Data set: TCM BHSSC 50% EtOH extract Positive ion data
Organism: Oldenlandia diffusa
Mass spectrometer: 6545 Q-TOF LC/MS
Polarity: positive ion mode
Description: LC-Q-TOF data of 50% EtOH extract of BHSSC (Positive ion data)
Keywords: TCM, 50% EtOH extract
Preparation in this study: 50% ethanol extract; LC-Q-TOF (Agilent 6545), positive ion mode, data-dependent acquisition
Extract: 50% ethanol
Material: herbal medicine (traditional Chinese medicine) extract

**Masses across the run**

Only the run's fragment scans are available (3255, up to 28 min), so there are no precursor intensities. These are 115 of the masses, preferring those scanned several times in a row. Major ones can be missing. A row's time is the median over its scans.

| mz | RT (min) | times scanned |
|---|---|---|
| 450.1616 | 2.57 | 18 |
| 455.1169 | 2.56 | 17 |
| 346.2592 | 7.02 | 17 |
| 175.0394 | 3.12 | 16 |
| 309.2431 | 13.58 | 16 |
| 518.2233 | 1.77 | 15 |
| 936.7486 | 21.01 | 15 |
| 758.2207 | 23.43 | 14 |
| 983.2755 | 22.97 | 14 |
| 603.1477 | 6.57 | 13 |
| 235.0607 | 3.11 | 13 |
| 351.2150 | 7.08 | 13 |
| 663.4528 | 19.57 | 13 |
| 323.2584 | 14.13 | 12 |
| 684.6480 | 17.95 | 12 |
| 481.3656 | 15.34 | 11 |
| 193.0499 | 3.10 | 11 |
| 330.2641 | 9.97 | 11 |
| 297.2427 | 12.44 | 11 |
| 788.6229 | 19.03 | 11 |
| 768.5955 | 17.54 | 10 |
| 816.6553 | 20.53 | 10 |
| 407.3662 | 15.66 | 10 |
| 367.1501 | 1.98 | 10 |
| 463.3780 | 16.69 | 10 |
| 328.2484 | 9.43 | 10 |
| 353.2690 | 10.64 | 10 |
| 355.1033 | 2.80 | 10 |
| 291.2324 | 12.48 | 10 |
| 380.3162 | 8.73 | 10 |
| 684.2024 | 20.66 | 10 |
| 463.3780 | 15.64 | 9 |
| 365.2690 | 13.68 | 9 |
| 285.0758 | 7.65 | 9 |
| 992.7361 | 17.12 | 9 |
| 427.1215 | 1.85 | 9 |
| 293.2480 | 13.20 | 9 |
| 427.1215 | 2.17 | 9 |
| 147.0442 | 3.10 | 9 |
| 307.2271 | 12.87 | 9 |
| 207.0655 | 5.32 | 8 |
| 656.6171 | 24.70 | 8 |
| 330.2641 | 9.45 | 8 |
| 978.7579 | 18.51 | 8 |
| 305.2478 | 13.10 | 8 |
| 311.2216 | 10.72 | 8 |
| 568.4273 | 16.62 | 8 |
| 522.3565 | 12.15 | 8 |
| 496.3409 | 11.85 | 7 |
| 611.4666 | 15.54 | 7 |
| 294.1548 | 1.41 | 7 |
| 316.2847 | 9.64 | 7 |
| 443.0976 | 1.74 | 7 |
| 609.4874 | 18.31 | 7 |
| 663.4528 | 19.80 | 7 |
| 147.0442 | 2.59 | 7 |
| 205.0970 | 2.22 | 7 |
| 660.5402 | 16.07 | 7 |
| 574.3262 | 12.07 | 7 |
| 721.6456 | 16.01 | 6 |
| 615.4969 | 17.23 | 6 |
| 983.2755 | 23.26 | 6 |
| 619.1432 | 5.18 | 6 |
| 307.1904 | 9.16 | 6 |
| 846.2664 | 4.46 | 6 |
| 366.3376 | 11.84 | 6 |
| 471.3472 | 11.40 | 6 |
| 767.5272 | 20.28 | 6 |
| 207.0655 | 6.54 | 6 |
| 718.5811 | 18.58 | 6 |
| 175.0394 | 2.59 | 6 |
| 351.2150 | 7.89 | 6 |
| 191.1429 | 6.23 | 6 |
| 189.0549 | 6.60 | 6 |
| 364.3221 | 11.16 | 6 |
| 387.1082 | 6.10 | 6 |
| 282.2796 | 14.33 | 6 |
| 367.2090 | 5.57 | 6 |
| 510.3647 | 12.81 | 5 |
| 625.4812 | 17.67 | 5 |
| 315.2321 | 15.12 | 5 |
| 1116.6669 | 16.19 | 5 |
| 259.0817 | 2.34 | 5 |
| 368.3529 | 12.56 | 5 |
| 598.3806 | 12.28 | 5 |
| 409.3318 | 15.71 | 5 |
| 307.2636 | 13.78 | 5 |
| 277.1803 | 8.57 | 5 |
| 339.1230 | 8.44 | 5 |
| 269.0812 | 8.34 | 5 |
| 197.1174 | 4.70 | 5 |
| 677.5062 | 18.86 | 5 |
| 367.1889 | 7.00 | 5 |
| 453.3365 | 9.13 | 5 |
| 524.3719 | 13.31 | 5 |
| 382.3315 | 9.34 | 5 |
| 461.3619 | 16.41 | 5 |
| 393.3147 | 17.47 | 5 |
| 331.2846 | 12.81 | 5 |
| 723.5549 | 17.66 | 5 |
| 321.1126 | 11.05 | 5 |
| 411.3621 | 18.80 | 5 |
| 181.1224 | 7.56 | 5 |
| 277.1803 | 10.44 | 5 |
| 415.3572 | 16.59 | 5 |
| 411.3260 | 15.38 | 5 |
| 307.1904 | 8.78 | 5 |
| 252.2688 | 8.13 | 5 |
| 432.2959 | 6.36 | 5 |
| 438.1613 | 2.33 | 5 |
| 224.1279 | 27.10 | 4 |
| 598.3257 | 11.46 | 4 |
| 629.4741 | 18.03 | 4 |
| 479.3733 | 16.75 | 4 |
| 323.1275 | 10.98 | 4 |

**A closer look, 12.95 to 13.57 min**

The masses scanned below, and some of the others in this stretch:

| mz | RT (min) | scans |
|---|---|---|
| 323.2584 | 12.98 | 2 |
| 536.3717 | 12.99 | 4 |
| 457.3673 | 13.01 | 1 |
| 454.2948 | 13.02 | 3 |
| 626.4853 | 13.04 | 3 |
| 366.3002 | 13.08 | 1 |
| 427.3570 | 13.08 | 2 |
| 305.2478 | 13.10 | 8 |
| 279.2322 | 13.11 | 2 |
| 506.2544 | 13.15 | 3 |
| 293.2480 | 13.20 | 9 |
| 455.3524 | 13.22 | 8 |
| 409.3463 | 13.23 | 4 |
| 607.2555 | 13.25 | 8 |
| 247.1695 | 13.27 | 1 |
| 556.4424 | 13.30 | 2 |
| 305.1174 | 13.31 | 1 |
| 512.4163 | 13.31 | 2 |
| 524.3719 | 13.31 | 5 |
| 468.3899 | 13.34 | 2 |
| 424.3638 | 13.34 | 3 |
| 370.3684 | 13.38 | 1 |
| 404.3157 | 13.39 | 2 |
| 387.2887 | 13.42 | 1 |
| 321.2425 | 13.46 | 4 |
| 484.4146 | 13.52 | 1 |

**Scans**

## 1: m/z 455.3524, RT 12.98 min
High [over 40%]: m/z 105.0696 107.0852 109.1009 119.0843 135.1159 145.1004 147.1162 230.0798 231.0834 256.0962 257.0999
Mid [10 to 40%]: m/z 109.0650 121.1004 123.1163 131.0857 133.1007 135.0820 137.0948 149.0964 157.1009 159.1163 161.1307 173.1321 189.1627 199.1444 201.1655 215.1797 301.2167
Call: C30H47O3+; most likely C30H46O3 as [M+H]+. No structure assigned. Estimated probability 0.72.

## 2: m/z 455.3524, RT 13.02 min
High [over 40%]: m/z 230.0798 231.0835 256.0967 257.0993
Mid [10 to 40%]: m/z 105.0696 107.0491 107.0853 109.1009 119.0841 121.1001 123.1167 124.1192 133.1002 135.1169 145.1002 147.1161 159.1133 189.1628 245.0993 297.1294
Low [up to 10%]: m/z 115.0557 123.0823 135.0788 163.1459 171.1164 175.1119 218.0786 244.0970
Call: C30H47O3+; most likely C30H46O3 as [M+H]+. No structure assigned. Some main peaks are unassigned, so the spectrum may be mixed.

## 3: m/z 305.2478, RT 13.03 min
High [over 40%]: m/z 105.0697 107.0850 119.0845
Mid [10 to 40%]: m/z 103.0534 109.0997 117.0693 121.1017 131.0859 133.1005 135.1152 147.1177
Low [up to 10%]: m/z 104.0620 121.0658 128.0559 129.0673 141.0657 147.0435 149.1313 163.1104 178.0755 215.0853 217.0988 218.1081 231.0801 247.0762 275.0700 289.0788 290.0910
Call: Best ion formula, uncertain: C20H33O2+. Estimated probability 0.79.

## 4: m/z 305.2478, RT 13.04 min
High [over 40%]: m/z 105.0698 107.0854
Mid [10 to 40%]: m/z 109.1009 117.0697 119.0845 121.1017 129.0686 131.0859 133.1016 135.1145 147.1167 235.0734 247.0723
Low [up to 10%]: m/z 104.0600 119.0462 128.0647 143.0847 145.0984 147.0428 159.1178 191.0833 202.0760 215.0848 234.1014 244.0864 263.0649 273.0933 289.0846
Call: Best ion formula, uncertain: C20H33O2+. Estimated probability 0.79.

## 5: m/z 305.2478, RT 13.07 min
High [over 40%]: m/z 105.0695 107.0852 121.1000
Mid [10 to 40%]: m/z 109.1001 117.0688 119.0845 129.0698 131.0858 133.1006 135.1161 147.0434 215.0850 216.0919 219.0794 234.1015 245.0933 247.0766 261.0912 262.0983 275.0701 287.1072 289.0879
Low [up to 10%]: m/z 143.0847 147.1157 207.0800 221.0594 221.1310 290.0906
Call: Best ion formula, uncertain: C20H33O2+. Estimated probability 0.79.

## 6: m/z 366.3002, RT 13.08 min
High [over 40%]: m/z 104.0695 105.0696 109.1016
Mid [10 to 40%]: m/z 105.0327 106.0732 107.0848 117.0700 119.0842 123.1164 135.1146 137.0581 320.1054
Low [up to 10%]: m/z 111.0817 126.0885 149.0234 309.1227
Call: Composition C22H40NO3+; not identified further. Estimated probability 0.92.

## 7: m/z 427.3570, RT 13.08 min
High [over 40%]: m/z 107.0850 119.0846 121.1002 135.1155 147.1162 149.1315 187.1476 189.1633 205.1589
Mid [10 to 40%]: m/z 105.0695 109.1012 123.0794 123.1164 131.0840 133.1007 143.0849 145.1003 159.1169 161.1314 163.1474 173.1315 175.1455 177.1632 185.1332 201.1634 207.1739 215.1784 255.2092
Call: Composition C29H47O2+; not identified further. Estimated probability 1.00. Likely class: Prenol lipids.

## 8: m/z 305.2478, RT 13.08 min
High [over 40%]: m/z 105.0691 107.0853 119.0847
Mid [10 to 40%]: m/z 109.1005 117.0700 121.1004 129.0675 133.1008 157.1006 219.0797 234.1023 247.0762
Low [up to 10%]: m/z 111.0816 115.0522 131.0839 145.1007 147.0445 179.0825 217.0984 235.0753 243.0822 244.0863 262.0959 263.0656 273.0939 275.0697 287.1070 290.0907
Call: Best ion formula, uncertain: C20H33O2+. Estimated probability 0.79.

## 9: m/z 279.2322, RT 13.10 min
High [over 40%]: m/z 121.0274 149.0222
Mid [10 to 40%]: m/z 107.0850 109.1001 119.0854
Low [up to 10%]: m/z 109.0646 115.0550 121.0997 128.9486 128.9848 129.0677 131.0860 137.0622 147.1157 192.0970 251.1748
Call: C18H31O2+; most likely C18H30O2 as [M+H]+. No structure assigned.

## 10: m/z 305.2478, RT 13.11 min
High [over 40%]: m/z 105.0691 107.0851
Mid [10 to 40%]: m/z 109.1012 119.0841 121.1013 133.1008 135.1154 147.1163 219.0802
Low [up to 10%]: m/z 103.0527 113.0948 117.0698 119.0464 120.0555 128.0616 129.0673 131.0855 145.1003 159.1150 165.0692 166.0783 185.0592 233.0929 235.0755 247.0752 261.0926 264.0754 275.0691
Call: Best ion formula, uncertain: C20H33O2+. Estimated probability 0.79.

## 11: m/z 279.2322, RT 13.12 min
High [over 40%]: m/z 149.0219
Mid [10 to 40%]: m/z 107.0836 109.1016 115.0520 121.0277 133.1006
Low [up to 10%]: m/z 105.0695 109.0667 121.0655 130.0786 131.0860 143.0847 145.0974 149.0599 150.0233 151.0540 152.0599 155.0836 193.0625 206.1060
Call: Best ion formula, uncertain: C18H31O2+. Some main peaks are unassigned, so the spectrum may be mixed.

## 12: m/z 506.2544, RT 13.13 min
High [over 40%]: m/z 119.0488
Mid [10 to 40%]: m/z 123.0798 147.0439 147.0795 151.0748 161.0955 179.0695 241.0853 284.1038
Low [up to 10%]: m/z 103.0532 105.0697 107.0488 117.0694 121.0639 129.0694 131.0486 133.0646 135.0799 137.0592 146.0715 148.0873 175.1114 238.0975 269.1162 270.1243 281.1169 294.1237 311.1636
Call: Tentatively C=CCc1ccc(Oc2cc(CC=C)cc(OC)c2Oc2cc(CC=C)cc(OC)c2O)c(OC)c1 or a related isomer (C30H32O6, [M+NH4]+). Estimated probability 0.50.
Structure candidates for C30H32O6 [M+NH4]+, most likely first:
- C=CCc1ccc(Oc2cc(CC=C)cc(OC)c2Oc2cc(CC=C)cc(OC)c2O)c(OC)c1 (0.20)
- not listed (0.80)

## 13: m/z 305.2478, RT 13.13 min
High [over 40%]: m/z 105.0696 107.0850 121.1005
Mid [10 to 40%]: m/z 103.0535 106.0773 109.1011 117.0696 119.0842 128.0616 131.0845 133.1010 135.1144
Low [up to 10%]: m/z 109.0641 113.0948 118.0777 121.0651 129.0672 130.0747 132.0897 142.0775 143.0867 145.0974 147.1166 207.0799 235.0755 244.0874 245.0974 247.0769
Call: Best ion formula, uncertain: C20H33O2+. Estimated probability 0.79.

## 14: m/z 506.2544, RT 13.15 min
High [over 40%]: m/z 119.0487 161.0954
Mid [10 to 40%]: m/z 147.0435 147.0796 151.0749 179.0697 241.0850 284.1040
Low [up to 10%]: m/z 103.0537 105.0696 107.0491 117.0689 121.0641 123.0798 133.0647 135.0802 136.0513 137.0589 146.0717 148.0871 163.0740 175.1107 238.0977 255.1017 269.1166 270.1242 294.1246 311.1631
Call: Tentatively C=CCc1ccc(Oc2cc(CC=C)cc(OC)c2Oc2cc(CC=C)cc(OC)c2O)c(OC)c1 or a related isomer (C30H32O6, [M+NH4]+). Estimated probability 0.50.
Structure candidates for C30H32O6 [M+NH4]+, most likely first:
- C=CCc1ccc(Oc2cc(CC=C)cc(OC)c2Oc2cc(CC=C)cc(OC)c2O)c(OC)c1 (0.20)
- not listed (0.80)

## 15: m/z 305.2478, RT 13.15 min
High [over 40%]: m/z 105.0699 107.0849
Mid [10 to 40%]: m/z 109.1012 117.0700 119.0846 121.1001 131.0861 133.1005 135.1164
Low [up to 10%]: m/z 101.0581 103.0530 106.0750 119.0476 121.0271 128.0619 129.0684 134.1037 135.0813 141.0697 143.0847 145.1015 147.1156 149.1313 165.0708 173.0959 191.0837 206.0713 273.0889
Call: Best ion formula, uncertain: C20H33O2+. Estimated probability 0.79.

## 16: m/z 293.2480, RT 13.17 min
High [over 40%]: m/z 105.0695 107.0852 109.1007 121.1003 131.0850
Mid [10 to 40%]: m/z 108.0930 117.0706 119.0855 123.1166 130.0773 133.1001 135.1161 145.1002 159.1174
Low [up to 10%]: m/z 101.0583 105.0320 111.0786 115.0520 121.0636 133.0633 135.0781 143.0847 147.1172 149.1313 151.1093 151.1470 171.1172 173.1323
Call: Composition C19H33O2+; not identified further. Estimated probability 1.00.

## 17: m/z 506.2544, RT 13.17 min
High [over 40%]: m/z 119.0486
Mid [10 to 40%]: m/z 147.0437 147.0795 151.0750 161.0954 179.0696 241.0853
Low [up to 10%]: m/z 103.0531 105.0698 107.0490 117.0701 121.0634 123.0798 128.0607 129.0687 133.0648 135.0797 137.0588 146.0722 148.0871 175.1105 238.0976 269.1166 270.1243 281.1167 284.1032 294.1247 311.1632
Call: Tentatively C=CCc1ccc(Oc2cc(CC=C)cc(OC)c2Oc2cc(CC=C)cc(OC)c2O)c(OC)c1 or a related isomer (C30H32O6, [M+NH4]+). Estimated probability 0.50.
Structure candidates for C30H32O6 [M+NH4]+, most likely first:
- C=CCc1ccc(Oc2cc(CC=C)cc(OC)c2Oc2cc(CC=C)cc(OC)c2O)c(OC)c1 (0.20)
- not listed (0.80)

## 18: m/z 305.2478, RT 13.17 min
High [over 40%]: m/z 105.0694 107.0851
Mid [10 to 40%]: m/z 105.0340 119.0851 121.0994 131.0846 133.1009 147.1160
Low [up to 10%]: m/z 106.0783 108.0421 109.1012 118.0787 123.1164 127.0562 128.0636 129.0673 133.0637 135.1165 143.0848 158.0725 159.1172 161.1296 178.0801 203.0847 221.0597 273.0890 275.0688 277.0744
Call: Best ion formula, uncertain: C20H33O2+. Estimated probability 0.79.

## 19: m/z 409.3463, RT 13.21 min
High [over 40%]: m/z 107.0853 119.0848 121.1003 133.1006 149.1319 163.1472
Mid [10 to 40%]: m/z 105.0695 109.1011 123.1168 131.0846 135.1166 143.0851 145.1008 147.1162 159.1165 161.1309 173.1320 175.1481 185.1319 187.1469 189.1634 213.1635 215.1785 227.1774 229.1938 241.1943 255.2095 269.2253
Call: Composition C29H45O+; not identified further. Estimated probability 0.90.

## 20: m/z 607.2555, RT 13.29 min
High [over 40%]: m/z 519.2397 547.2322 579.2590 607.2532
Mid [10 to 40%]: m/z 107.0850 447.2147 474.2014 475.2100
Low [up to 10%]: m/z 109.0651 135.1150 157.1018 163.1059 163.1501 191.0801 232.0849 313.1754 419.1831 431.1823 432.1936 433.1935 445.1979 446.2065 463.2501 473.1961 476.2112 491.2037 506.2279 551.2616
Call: Precursor loses CO to 579.2590, C2H4O2 to 547.2322, C5H8O4 to 475.2100. Best ion formula, uncertain: C35H35N4O6+. Estimated probability 0.60.

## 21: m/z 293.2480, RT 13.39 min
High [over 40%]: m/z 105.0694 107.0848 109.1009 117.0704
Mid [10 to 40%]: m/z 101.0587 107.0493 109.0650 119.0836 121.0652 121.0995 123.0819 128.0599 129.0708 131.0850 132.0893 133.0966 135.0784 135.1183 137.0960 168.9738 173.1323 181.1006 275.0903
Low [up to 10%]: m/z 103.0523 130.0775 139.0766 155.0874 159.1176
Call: Best ion formula, uncertain: C19H33O2+. A better scan would help confirm this. Estimated probability 0.89.

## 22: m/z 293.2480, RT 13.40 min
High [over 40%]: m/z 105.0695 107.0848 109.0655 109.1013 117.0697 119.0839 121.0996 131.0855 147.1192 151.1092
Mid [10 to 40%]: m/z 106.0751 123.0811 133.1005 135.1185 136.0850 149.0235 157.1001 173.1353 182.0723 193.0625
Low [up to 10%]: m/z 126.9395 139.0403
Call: Composition C19H33O2+; not identified further. Some main peaks are unassigned, so the spectrum may be mixed.

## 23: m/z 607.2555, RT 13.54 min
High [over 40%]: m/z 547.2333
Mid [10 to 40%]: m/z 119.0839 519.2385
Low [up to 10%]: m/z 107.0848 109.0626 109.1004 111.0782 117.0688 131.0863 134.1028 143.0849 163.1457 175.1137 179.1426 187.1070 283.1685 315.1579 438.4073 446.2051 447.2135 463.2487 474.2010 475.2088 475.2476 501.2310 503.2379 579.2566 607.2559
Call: Precursor loses C2H4O2 to 547.2333. Best ion formula, uncertain: C35H35N4O6+. Estimated probability 0.60.

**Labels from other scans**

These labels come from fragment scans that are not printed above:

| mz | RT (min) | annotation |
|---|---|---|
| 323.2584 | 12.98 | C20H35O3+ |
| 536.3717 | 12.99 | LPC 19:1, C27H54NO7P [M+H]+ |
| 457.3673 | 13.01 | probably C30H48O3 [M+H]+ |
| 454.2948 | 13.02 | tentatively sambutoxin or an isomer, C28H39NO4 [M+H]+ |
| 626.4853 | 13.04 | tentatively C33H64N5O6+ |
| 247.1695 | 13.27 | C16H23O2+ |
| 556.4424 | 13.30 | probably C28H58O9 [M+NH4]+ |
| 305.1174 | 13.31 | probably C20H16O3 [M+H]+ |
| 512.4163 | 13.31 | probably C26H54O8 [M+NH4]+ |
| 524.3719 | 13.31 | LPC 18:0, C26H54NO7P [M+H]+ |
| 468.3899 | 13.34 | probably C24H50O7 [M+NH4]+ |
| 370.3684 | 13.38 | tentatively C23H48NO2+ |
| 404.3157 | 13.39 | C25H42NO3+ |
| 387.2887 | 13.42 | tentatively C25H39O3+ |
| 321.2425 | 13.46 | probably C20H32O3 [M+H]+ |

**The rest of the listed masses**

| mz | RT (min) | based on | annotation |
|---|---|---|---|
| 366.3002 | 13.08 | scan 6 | C22H40NO3+ |
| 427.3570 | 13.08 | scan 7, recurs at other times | C29H47O2+ (perhaps background, or a peak's tail) |
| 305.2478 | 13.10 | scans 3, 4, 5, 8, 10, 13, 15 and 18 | tentatively C20H33O2+ |
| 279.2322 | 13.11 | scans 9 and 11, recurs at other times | probably C18H30O2 [M+H]+ (perhaps background, or a peak's tail) |
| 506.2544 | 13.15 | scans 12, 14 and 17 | tentatively C=CCc1ccc(Oc2cc(CC=C)cc(OC)c2Oc2cc(CC=C)cc(OC)c2O)c(OC)c1 or an isomer, C30H32O6 [M+NH4]+ |
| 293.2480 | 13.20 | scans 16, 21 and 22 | C19H33O2+ |
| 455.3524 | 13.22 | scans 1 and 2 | probably C30H46O3 [M+H]+ |
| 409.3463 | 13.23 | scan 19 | C29H45O+ |
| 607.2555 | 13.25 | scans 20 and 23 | tentatively C35H35N4O6+ |
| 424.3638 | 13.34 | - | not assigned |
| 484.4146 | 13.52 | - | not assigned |